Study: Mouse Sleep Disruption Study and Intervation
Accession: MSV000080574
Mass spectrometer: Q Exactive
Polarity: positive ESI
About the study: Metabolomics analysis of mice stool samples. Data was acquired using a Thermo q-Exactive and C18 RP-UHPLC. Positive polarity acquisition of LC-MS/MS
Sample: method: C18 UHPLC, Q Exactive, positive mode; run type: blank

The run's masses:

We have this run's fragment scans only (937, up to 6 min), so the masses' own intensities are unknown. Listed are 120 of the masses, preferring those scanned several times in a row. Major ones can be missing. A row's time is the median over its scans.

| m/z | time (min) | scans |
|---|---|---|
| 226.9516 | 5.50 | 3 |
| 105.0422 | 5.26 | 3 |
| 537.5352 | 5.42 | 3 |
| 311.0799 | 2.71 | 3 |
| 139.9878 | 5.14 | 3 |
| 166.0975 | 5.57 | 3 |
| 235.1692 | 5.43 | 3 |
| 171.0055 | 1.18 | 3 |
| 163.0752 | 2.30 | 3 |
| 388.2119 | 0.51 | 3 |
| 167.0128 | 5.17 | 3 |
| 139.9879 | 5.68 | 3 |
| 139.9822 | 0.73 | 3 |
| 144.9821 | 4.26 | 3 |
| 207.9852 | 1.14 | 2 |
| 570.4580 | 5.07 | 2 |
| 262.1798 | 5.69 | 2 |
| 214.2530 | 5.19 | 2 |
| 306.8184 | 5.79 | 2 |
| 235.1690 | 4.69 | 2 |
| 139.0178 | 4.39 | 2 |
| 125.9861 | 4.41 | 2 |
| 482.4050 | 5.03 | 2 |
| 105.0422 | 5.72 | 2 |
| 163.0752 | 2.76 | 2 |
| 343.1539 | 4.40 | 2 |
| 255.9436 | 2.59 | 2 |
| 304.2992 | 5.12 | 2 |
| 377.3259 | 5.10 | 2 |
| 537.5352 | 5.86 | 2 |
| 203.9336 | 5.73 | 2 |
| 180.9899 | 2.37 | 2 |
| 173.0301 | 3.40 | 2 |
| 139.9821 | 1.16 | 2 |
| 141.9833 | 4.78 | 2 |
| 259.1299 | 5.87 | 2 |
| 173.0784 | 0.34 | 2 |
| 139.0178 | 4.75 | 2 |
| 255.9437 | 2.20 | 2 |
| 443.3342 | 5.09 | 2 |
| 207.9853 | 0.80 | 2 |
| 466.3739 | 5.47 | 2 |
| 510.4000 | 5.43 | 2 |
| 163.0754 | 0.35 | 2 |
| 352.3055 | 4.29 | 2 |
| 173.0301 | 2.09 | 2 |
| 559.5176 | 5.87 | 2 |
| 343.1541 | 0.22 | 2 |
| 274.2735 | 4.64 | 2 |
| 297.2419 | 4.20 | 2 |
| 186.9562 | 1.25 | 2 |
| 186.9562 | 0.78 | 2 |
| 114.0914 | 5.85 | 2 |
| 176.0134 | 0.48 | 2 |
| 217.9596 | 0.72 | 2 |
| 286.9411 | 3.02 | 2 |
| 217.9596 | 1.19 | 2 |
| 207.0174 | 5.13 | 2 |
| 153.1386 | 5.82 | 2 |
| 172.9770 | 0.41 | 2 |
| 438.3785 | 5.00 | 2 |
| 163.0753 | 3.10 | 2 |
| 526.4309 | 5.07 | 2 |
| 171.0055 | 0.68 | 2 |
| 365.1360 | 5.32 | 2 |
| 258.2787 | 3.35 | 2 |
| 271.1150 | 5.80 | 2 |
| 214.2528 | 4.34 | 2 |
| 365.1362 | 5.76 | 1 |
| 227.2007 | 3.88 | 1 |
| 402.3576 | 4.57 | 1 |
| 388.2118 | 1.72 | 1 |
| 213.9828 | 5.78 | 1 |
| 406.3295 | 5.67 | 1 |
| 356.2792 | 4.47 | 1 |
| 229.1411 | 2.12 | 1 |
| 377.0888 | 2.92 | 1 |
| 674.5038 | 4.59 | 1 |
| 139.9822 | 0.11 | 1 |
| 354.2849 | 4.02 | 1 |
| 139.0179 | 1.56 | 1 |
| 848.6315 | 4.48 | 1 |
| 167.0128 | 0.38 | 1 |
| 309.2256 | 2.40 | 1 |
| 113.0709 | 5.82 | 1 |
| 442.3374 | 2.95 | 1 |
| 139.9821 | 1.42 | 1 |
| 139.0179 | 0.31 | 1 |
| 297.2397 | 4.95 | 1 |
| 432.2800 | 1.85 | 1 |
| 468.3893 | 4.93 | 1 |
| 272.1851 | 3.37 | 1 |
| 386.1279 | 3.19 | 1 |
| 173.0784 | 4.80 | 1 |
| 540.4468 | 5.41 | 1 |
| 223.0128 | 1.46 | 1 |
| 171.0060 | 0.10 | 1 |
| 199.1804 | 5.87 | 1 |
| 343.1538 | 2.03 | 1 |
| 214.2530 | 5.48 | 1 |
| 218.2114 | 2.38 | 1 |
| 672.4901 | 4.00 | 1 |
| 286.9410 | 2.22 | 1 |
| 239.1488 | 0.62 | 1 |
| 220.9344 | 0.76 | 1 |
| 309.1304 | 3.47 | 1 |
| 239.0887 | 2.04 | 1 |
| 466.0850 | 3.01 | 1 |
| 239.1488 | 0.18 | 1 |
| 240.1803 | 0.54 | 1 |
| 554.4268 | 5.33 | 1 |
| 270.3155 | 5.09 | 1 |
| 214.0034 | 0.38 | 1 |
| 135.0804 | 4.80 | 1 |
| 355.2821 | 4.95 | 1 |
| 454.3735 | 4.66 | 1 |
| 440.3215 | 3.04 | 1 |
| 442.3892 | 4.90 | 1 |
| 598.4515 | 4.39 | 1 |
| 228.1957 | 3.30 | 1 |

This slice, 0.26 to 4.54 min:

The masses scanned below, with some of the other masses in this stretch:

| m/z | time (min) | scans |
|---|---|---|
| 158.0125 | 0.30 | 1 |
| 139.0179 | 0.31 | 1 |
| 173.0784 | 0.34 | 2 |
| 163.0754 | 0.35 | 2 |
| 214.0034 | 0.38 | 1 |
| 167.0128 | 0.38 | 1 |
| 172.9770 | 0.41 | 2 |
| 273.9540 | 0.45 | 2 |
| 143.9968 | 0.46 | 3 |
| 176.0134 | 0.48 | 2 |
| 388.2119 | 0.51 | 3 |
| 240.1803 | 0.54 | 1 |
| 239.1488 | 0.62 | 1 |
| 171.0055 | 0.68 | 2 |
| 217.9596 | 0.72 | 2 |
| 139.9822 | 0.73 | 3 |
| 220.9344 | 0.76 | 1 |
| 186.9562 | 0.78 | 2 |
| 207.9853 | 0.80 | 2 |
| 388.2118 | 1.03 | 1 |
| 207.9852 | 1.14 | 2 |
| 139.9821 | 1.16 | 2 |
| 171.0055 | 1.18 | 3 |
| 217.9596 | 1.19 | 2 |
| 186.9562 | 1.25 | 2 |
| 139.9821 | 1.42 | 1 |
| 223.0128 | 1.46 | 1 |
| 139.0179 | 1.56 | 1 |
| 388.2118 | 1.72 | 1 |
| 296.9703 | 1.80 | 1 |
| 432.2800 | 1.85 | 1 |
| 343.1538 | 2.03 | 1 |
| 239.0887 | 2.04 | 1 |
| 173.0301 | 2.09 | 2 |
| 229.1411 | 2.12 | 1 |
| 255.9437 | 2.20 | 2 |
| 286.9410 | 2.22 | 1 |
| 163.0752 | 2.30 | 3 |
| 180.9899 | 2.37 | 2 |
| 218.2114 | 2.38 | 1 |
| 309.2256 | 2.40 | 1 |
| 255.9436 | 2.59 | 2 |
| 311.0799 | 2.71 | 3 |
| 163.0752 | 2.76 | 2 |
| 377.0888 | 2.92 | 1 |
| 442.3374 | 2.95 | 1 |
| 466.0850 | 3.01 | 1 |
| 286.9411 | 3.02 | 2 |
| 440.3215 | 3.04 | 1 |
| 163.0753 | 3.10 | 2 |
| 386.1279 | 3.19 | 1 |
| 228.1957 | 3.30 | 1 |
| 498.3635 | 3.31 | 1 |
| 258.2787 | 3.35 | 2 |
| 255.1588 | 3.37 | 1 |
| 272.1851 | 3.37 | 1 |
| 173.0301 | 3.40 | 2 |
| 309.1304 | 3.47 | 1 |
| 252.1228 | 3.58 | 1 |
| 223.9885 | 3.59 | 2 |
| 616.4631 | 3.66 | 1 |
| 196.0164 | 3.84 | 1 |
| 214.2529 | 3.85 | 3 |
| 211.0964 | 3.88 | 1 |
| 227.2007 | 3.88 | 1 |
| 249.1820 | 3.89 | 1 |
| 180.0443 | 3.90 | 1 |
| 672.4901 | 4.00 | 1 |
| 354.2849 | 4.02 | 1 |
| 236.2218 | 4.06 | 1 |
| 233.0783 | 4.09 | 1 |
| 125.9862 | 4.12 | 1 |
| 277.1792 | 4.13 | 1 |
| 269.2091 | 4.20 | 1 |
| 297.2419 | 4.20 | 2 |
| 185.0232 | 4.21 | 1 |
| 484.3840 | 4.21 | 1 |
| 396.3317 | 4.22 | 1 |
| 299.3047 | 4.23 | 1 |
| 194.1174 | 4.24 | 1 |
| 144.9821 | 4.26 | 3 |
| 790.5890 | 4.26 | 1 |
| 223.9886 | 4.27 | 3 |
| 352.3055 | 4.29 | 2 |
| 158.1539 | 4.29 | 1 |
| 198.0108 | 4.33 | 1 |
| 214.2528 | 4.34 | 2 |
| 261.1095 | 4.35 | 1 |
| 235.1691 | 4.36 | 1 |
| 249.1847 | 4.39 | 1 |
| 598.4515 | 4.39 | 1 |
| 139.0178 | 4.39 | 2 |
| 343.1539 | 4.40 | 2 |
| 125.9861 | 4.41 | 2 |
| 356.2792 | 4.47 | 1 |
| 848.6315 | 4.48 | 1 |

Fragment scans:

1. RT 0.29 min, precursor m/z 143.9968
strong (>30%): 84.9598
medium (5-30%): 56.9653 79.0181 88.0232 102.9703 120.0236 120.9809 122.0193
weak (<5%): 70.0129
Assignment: Reads as inorganic or metal-containing ion.

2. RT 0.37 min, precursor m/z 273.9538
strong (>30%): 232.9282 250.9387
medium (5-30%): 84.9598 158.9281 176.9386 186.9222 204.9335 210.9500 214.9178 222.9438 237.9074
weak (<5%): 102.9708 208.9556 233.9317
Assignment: Reads as inorganic or metal-containing ion.

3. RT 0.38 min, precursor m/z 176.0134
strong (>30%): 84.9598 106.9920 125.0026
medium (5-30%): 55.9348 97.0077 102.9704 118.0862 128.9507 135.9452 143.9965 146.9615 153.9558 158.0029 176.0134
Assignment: Likely calcium adduct ion: CaC6H6N3O+.

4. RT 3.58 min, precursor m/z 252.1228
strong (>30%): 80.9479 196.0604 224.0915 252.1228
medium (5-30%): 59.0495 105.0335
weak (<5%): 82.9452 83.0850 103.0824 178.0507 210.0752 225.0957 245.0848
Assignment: Likely CCOC(=O)c1cc(C(=O)OCC)c(C)nc1C (C13H17NO4, [M+H]+).
Peak assignments: 252.1228 C13H18NO4+ precursor; 224.0915 C11H14NO4+; 196.0604 C9H10NO4+; 105.0335 C7H5O+; 59.0495 C3H7O+
Ranked candidates for C13H17NO4 [M+H]+: 73% CCOC(=O)c1cc(C(=O)OCC)c(C)nc1C; 27% none of these

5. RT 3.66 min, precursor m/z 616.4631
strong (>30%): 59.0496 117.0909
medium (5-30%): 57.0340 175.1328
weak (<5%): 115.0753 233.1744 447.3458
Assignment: Likely PPG (10), CC(O)COC(C)COC(C)COC(C)COC(C)COC(C)COC(C)COC(C)COC(C)COC(C)CO (C30H62O11, [M+NH4]+).
Peak assignments: 233.1744 C12H25O4+; 175.1328 C9H19O3+; 117.0909 C6H13O2+; 59.0496 C3H7O+; 57.0340 C3H5O+
Ranked candidates for C30H62O11 [M+NH4]+: 81% PPG (10), CC(O)COC(C)COC(C)COC(C)COC(C)COC(C)COC(C)COC(C)COC(C)COC(C)CO; 6% CC(O)COC(C)COC(C)COC(C)COC(C)COCC(C)OCC(C)OCC(C)OCC(C)OCC(C)O; 13% none of these

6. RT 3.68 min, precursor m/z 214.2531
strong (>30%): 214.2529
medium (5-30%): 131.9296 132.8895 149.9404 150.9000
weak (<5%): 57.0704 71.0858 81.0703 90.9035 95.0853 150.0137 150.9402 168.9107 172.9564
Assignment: Best ion formula, uncertain: C14H32N+.

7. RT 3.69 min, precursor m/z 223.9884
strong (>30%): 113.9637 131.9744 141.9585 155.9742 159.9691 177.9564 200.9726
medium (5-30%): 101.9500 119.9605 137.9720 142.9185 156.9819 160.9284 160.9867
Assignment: Reads as inorganic or metal-containing ion.

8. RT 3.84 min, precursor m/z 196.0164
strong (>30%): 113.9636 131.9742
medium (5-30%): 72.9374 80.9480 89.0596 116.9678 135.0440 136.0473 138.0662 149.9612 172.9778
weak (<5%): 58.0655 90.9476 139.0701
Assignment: Reads as inorganic or metal-containing ion.

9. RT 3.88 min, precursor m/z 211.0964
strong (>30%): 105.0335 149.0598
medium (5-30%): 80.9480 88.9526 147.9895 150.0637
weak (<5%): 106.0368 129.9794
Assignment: Tentatively 2-(2-Hydroxyethoxy)ethyl benzoate, O=C(OCCOCCO)c1ccccc1 (C11H14O4, [M+H]+).
Peak assignments: 149.0598 C9H9O2+; 105.0335 C7H5O+
Ranked candidates for C11H14O4 [M+H]+: 63% 2-(2-Hydroxyethoxy)ethyl benzoate, O=C(OCCOCCO)c1ccccc1; 37% none of these

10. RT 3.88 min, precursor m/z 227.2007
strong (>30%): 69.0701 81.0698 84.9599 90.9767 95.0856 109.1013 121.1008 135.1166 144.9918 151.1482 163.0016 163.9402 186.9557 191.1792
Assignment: C14H27O2+; most likely C14H26O2 as [M+H]+. No structure assigned. Some main peaks are unassigned, so the spectrum may be mixed.

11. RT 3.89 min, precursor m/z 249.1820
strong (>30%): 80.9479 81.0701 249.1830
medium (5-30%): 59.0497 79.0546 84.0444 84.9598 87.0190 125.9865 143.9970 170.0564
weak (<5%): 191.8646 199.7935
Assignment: Appears at about the same time as scan 10, and the two masses fit one molecule, C14H26O2, as [M+H]+ there and [M+Na]+ here. So this ion is probably C14H26NaO2+.

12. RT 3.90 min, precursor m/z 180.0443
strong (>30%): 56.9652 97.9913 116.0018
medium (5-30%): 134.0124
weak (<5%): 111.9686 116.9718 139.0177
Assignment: Likely calcium adduct ion: CaC6H10N3O+.

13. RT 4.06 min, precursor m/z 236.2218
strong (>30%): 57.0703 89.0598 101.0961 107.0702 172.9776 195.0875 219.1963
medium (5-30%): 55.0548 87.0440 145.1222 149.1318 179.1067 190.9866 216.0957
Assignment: Likely 1-[2-(2-butoxyethoxy)ethoxy]butane, CCCCOCCOCCOCCCC (C12H26O3, [M+NH4]+).
Peak assignments: 219.1963 C12H27O3+; 107.0702 C4H11O3+; 101.0961 C6H13O+ from *CCOCCCC; 87.0440 C4H7O2+; 57.0703 C4H9+ from *CCCC; 55.0548 C4H7+
Ranked candidates for C12H26O3 [M+NH4]+: 72% 1-[2-(2-butoxyethoxy)ethoxy]butane, CCCCOCCOCCOCCCC; 28% none of these

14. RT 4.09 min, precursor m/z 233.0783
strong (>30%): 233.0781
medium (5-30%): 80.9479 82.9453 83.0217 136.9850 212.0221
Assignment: Best ion formula, uncertain: C11H14NaO4+.

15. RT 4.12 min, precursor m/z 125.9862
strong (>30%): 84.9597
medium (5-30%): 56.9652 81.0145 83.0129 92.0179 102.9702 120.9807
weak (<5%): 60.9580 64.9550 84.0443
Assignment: Likely calcium adduct ion: CaC3H4NO2+.

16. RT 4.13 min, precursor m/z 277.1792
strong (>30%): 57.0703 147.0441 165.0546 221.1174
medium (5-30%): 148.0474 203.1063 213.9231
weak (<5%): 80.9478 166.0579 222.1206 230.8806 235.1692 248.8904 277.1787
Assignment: Likely 3,5-Di-tert-butyl-4-hydroxycinnamic acid, (E)-, CC(C)(C)c1cc(C=CC(=O)O)cc(C(C)(C)C)c1O (C17H24O3, [M+H]+).
Peak assignments: 277.1787 C17H25O3+ precursor; 221.1174 C13H17O3+ from *c1cc(C=CC(=O)O)cc(C(C)(C)C)c1O; 203.1063 C13H15O2+; 165.0546 C9H9O3+; 147.0441 C9H7O2+ coumaroyl acylium; 57.0703 C4H9+ from *C(C)(C)C
Ranked candidates for C17H24O3 [M+H]+: 71% 3,5-Di-tert-butyl-4-hydroxycinnamic acid, (E)-, CC(C)(C)c1cc(C=CC(=O)O)cc(C(C)(C)C)c1O; 4% 6,8-ditert-butyl-2-hydroxy-2,3-dihydrochromen-4-one, CC(C)(C)c1cc2c(c(C(C)(C)C)c1)OC(O)CC2=O; 25% none of these

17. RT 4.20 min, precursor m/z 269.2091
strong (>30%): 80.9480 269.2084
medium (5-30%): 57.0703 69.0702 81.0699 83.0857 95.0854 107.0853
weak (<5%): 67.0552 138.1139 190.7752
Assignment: Unknown.

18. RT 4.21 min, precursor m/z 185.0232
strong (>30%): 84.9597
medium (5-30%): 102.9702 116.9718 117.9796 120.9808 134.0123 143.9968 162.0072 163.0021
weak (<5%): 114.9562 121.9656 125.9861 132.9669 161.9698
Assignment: Likely calcium adduct ion: CaC5H9N2O3+.

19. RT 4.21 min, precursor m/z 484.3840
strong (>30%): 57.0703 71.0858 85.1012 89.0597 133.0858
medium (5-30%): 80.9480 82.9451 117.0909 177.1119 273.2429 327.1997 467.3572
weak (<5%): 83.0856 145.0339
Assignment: [M+NH4]+ of C24H50O8; a weak lead is CCCCCCCCCCOCCOCCOCCOCCOCCOCCOCCO or something close to it. Likely class: Organooxygen compounds.
Peak assignments: 467.3572 C24H51O8+; 327.1997 C14H31O8+; 177.1119 C8H17O4+; 133.0858 C6H13O3+; 117.0909 C6H13O2+; 89.0597 C4H9O2+; 85.1012 C6H13+; 83.0856 C6H11+; 71.0858 C5H11+; 57.0703 C4H9+

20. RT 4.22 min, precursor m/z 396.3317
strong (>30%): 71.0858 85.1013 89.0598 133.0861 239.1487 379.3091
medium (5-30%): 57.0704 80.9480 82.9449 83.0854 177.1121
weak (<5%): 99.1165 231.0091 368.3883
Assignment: [M+NH4]+ of C20H42O6; a weak lead is 2-[2-[2-[2-(2-decoxyethoxy)ethoxy]ethoxy]ethoxy]ethanol, CCCCCCCCCCOCCOCCOCCOCCOCCO or something close to it.
Peak assignments: 239.1487 C10H23O6+; 177.1121 C8H17O4+; 133.0861 C6H13O3+; 89.0598 C4H9O2+; 85.1013 C6H13+; 83.0854 C6H11+; 71.0858 C5H11+; 57.0704 C4H9+

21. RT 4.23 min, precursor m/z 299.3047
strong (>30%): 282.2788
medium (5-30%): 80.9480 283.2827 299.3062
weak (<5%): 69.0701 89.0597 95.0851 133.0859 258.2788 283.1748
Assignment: C18H39N2O+; most likely C18H38N2O as [M+H]+. No structure assigned.
Peak assignments: 299.3062 C18H39N2O+ precursor; 282.2788 C18H36NO+
Ranked candidates for C18H38N2O [M+H]+: 27% N-(2-aminoethyl)hexadecanamide, CCCCCCCCCCCCCCCC(=O)NCCN; 8% CCCCCCCCCCCCCCC(=O)NCCCN (in silico); 65% none of these

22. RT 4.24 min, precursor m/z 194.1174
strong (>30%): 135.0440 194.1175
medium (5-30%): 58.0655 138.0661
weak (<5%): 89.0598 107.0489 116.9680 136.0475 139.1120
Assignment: Tentatively (4-carboxyphenyl)methyl-trimethylazanium, C[N+](C)(C)Cc1ccc(C(=O)O)cc1 (C11H16NO2, [M]+).
Peak assignments: 194.1175 C11H16NO2+ precursor; 139.1120 C9H15O+; 135.0440 C8H7O2+; 58.0655 C3H8N+
Ranked candidates for C11H16NO2 [M]+: 56% (4-carboxyphenyl)methyl-trimethylazanium, C[N+](C)(C)Cc1ccc(C(=O)O)cc1; 6% (3-carboxyphenyl)methyl-trimethylazanium, C[N+](C)(C)Cc1cccc(C(=O)O)c1; 38% none of these

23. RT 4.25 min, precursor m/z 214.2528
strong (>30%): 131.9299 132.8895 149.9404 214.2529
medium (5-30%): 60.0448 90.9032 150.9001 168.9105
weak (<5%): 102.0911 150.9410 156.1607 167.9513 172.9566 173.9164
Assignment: Best ion formula, uncertain: C14H32N+. Some main peaks are unassigned, so the spectrum may be mixed.

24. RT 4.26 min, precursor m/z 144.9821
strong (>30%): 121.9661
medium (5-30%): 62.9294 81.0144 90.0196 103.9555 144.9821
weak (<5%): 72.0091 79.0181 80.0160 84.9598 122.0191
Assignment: Reads as inorganic or metal-containing ion.

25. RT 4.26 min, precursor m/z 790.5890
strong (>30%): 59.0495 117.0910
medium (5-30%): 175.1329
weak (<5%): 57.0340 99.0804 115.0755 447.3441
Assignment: Likely CC(O)COC(C)COC(C)COC(C)COC(C)COC(C)COC(C)COC(C)COC(C)COC(C)COC(C)COC(C)COC(C)CO (C39H80O14, [M+NH4]+).
Peak assignments: 175.1329 C9H19O3+; 117.0910 C6H13O2+; 59.0495 C3H7O+
Ranked candidates for C39H80O14 [M+NH4]+: 77% CC(O)COC(C)COC(C)COC(C)COC(C)COC(C)COC(C)COC(C)COC(C)COC(C)COC(C)COC(C)COC(C)CO; 23% none of these

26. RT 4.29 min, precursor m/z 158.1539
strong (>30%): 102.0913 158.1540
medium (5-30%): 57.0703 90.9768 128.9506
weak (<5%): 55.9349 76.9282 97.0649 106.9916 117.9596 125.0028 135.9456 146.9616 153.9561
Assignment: Best ion formula, uncertain: C9H20NO+. The call may need more than this one scan.
Peak assignments: 158.1540 C9H20NO+ precursor; 102.0913 C5H12NO+; 57.0703 C4H9+
Ranked candidates for C9H19NO [M+H]+: 4% 3-methyl-N-(2-methylpropyl)butanamide, CC(C)CNC(=O)CC(C)C; 4% N-(2-methylpropyl)pentanamide, CCCCC(=O)NCC(C)C; 3% N,N-dibutylformamide, CCCCN(C=O)CCCC; 89% none of these

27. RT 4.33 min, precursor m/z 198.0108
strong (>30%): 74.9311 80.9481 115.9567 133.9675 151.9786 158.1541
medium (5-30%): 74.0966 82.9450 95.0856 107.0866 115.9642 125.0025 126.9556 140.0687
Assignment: Reads as inorganic or metal-containing ion.

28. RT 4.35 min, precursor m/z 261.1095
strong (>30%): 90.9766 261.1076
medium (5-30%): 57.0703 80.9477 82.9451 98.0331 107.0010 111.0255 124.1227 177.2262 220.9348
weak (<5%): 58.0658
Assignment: Reads as inorganic or metal-containing ion.

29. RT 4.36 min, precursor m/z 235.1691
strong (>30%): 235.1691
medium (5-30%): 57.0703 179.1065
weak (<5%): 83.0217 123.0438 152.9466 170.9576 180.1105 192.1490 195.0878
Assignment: Likely 3,5-Ditert-butyl-4-hydroxybenzaldehyde, CC(C)(C)c1cc(C=O)cc(C(C)(C)C)c1O (C15H22O2, [M+H]+).
Peak assignments: 235.1691 C15H23O2+ precursor; 179.1065 C11H15O2+ from *c1cc(C=O)cc(C(C)(C)C)c1O; 123.0438 C7H7O2+; 57.0703 C4H9+ from *C(C)(C)C
Ranked candidates for C15H22O2 [M+H]+: 87% 3,5-Ditert-butyl-4-hydroxybenzaldehyde, CC(C)(C)c1cc(C=O)cc(C(C)(C)C)c1O; 6% 3,5-Di-tert-butylsalicylaldehyde, CC(C)(C)c1cc(C=O)c(O)c(C(C)(C)C)c1; 7% none of these

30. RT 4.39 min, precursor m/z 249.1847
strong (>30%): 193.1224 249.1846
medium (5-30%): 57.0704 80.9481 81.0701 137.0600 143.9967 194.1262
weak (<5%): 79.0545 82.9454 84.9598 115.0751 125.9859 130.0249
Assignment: Tentatively 3',5'-Bis(tert-butyl)-4'-hydroxyacetophenone, CC(=O)c1cc(C(C)(C)C)c(O)c(C(C)(C)C)c1 (C16H24O2, [M+H]+).
Peak assignments: 249.1846 C16H25O2+ precursor; 193.1224 C12H17O2+; 137.0600 C8H9O2+; 115.0751 C6H11O2+; 81.0701 C6H9+; 79.0545 C6H7+; 57.0704 C4H9+
Ranked candidates for C16H24O2 [M+H]+: 53% 3',5'-Bis(tert-butyl)-4'-hydroxyacetophenone, CC(=O)c1cc(C(C)(C)C)c(O)c(C(C)(C)C)c1; 47% none of these

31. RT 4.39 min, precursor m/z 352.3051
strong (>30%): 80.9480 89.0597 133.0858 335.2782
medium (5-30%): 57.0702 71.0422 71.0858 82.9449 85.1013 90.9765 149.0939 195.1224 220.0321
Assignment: [M+NH4]+ of C18H38O5; a weak lead is 2-[2-[2-(2-decoxyethoxy)ethoxy]ethoxy]ethanol, CCCCCCCCCCOCCOCCOCCOCCO or something close to it.
Peak assignments: 335.2782 C18H39O5+; 195.1224 C8H19O5+; 85.1013 C6H13+; 71.0858 C5H11+; 57.0702 C4H9+

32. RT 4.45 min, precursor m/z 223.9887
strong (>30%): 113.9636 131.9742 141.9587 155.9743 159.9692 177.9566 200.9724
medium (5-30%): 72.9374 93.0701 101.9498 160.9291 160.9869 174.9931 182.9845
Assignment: Reads as inorganic or metal-containing ion.

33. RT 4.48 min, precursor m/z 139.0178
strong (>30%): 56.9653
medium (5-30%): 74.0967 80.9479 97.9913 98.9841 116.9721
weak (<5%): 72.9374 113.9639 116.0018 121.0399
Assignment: Reads as inorganic or metal-containing ion.

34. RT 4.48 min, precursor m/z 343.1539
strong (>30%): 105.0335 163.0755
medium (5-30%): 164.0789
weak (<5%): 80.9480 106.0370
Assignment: [M+H]+ of C20H22O5; probably Di(propylene glycol) dibenzoate, CC(COCC(C)OC(=O)c1ccccc1)OC(=O)c1ccccc1 or a near isomer.
Peak assignments: 163.0755 C10H11O2+; 105.0335 C7H5O+
Ranked candidates for C20H22O5 [M+H]+: 31% Di(propylene glycol) dibenzoate, CC(COCC(C)OC(=O)c1ccccc1)OC(=O)c1ccccc1; 11% 2-(2-benzoyloxypropoxy)propyl benzoate, CC(COC(=O)c1ccccc1)OCC(C)OC(=O)c1ccccc1; 10% 3-(3-benzoyloxypropoxy)propyl benzoate, O=C(OCCCOCCCOC(=O)c1ccccc1)c1ccccc1; 9% 2-(1-benzoyloxypropan-2-yloxy)propyl benzoate, CC(COC(=O)c1ccccc1)OC(C)COC(=O)c1ccccc1; 39% none of these

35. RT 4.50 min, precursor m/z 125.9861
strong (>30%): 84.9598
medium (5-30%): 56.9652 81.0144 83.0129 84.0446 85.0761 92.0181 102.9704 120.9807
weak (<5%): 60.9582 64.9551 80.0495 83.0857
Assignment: Reads as inorganic or metal-containing ion.

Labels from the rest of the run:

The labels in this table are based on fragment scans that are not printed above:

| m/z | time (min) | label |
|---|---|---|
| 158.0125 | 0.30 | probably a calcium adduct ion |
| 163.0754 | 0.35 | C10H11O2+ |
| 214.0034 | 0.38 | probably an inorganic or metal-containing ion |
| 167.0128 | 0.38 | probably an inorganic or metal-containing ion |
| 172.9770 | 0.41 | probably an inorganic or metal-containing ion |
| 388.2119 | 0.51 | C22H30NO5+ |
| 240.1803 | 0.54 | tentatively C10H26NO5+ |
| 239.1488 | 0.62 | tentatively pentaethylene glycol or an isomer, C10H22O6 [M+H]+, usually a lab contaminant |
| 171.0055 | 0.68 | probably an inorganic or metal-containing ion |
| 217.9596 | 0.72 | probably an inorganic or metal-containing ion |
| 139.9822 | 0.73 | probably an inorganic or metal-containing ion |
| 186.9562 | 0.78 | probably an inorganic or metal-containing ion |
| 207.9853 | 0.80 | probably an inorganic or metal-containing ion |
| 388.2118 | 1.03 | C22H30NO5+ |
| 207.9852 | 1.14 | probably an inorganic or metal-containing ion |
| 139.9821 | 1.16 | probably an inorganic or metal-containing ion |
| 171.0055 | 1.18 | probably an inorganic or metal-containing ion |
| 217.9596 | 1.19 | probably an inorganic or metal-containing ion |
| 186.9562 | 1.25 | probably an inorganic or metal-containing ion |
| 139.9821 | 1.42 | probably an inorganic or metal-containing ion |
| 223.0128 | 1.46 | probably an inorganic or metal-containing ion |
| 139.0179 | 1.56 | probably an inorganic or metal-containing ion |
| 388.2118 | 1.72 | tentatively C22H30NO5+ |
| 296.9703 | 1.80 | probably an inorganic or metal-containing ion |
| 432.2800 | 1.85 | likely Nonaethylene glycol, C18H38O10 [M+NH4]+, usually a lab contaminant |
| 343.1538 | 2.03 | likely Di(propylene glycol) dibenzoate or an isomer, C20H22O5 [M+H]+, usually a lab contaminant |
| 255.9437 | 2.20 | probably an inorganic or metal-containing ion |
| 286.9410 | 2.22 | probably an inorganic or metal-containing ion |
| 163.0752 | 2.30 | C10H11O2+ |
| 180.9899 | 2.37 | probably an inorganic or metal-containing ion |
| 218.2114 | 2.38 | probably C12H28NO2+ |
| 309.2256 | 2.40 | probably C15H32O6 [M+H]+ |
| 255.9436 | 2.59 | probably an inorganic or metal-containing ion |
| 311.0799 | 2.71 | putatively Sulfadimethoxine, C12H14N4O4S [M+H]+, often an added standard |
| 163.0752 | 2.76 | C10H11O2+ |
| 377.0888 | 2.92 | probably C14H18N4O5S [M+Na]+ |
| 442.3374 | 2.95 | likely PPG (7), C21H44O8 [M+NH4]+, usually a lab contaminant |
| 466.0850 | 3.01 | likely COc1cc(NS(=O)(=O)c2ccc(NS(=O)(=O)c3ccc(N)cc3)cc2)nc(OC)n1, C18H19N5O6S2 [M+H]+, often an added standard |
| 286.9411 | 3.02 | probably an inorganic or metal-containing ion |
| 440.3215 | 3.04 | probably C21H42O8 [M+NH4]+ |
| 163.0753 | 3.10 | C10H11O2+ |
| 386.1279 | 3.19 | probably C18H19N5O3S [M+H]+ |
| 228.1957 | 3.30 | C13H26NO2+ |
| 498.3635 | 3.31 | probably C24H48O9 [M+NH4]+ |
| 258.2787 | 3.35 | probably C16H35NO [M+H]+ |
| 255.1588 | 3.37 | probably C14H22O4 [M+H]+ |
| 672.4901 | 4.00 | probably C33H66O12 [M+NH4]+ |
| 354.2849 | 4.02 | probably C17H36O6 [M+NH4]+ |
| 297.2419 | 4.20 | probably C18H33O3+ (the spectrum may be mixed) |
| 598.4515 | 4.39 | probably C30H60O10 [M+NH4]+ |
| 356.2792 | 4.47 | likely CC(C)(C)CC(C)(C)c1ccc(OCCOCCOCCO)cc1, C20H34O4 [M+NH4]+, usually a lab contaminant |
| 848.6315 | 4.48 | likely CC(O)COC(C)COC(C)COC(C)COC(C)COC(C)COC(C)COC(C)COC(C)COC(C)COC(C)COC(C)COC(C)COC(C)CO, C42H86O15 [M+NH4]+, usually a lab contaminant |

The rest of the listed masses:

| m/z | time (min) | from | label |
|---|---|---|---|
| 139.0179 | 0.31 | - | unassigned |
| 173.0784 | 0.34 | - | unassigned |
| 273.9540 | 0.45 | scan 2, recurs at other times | probably an inorganic or metal-containing ion (perhaps background, or a peak's tail) |
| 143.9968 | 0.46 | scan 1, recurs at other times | probably an inorganic or metal-containing ion (perhaps background, or a peak's tail) |
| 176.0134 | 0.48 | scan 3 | probably a calcium adduct ion |
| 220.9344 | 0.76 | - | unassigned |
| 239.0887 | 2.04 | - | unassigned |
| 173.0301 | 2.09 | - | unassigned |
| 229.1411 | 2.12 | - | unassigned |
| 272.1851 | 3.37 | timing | probably [M+NH4]+ of the molecule that gives 255.1588 (C14H22O4) |
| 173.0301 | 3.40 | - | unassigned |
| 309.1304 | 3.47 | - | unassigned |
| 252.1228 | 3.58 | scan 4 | likely CCOC(=O)c1cc(C(=O)OCC)c(C)nc1C, C13H17NO4 [M+H]+ |
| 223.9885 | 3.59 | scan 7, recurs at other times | probably an inorganic or metal-containing ion (perhaps background, or a peak's tail) |
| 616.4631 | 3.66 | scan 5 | likely PPG (10), C30H62O11 [M+NH4]+, usually a lab contaminant |
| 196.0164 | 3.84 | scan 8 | probably an inorganic or metal-containing ion |
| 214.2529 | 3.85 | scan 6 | tentatively C14H32N+ |
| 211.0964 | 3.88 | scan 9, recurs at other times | tentatively 2-(2-Hydroxyethoxy)ethyl benzoate, C11H14O4 [M+H]+, usually a lab contaminant (perhaps background, or a peak's tail) |
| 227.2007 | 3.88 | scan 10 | probably C14H26O2 [M+H]+ (the spectrum may be mixed) |
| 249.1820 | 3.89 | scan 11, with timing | probably [M+Na]+ of the molecule that gives 227.2007 (C14H26O2) |
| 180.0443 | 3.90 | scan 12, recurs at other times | probably a calcium adduct ion (perhaps background, or a peak's tail) |
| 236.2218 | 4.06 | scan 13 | likely 1-[2-(2-butoxyethoxy)ethoxy]butane, C12H26O3 [M+NH4]+, usually a lab contaminant |
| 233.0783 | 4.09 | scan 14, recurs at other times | tentatively C11H14NaO4+ (perhaps background, or a peak's tail) |
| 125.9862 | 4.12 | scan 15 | probably a calcium adduct ion |
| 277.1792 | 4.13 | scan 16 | likely 3,5-Di-tert-butyl-4-hydroxycinnamic acid, (E)-, C17H24O3 [M+H]+, usually a lab contaminant |
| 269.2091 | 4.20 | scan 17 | unassigned |
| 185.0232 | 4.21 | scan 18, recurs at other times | probably a calcium adduct ion (perhaps background, or a peak's tail) |
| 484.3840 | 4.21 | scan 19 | tentatively CCCCCCCCCCOCCOCCOCCOCCOCCOCCOCCO or an isomer, C24H50O8 [M+NH4]+, usually a lab contaminant |
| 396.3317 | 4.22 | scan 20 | tentatively 2-[2-[2-[2-(2-decoxyethoxy)ethoxy]ethoxy]ethoxy]ethanol or an isomer, C20H42O6 [M+NH4]+, usually a lab contaminant |
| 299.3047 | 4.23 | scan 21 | probably C18H38N2O [M+H]+ |
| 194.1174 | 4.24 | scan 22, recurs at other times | tentatively (4-carboxyphenyl)methyl-trimethylazanium, C11H16NO2 [M]+, usually a lab contaminant (perhaps background, or a peak's tail) |
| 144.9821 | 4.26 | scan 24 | probably an inorganic or metal-containing ion |
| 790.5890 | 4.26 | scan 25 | likely CC(O)COC(C)COC(C)COC(C)COC(C)COC(C)COC(C)COC(C)COC(C)COC(C)COC(C)COC(C)COC(C)CO, C39H80O14 [M+NH4]+, usually a lab contaminant |
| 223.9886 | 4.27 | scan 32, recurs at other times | probably an inorganic or metal-containing ion (perhaps background, or a peak's tail) |
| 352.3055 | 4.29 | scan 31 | tentatively 2-[2-[2-(2-decoxyethoxy)ethoxy]ethoxy]ethanol or an isomer, C18H38O5 [M+NH4]+, usually a lab contaminant |
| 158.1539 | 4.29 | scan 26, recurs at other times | tentatively C9H20NO+ (perhaps background, or a peak's tail) |
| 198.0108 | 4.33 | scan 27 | probably an inorganic or metal-containing ion |
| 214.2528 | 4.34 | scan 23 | tentatively C14H32N+ (the spectrum may be mixed) |
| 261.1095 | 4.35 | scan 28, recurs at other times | probably an inorganic or metal-containing ion (perhaps background, or a peak's tail) |
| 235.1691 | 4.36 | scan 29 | likely 3,5-Ditert-butyl-4-hydroxybenzaldehyde, C15H22O2 [M+H]+, usually a lab contaminant |
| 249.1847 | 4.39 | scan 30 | tentatively 3',5'-Bis(tert-butyl)-4'-hydroxyacetophenone, C16H24O2 [M+H]+, usually a lab contaminant |
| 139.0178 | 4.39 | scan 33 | probably an inorganic or metal-containing ion |
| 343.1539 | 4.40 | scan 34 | likely Di(propylene glycol) dibenzoate or an isomer, C20H22O5 [M+H]+, usually a lab contaminant |
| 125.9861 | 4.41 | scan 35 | probably an inorganic or metal-containing ion |

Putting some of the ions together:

- At 3.37 min, 2 masses probably come from one molecule, C14H22O4: 255.1588 [M+H]+ and 272.1851 [M+NH4]+.
- At 3.88 min, 2 masses probably come from one molecule, C14H26O2: 227.2007 [M+H]+ and 249.1820 [M+Na]+.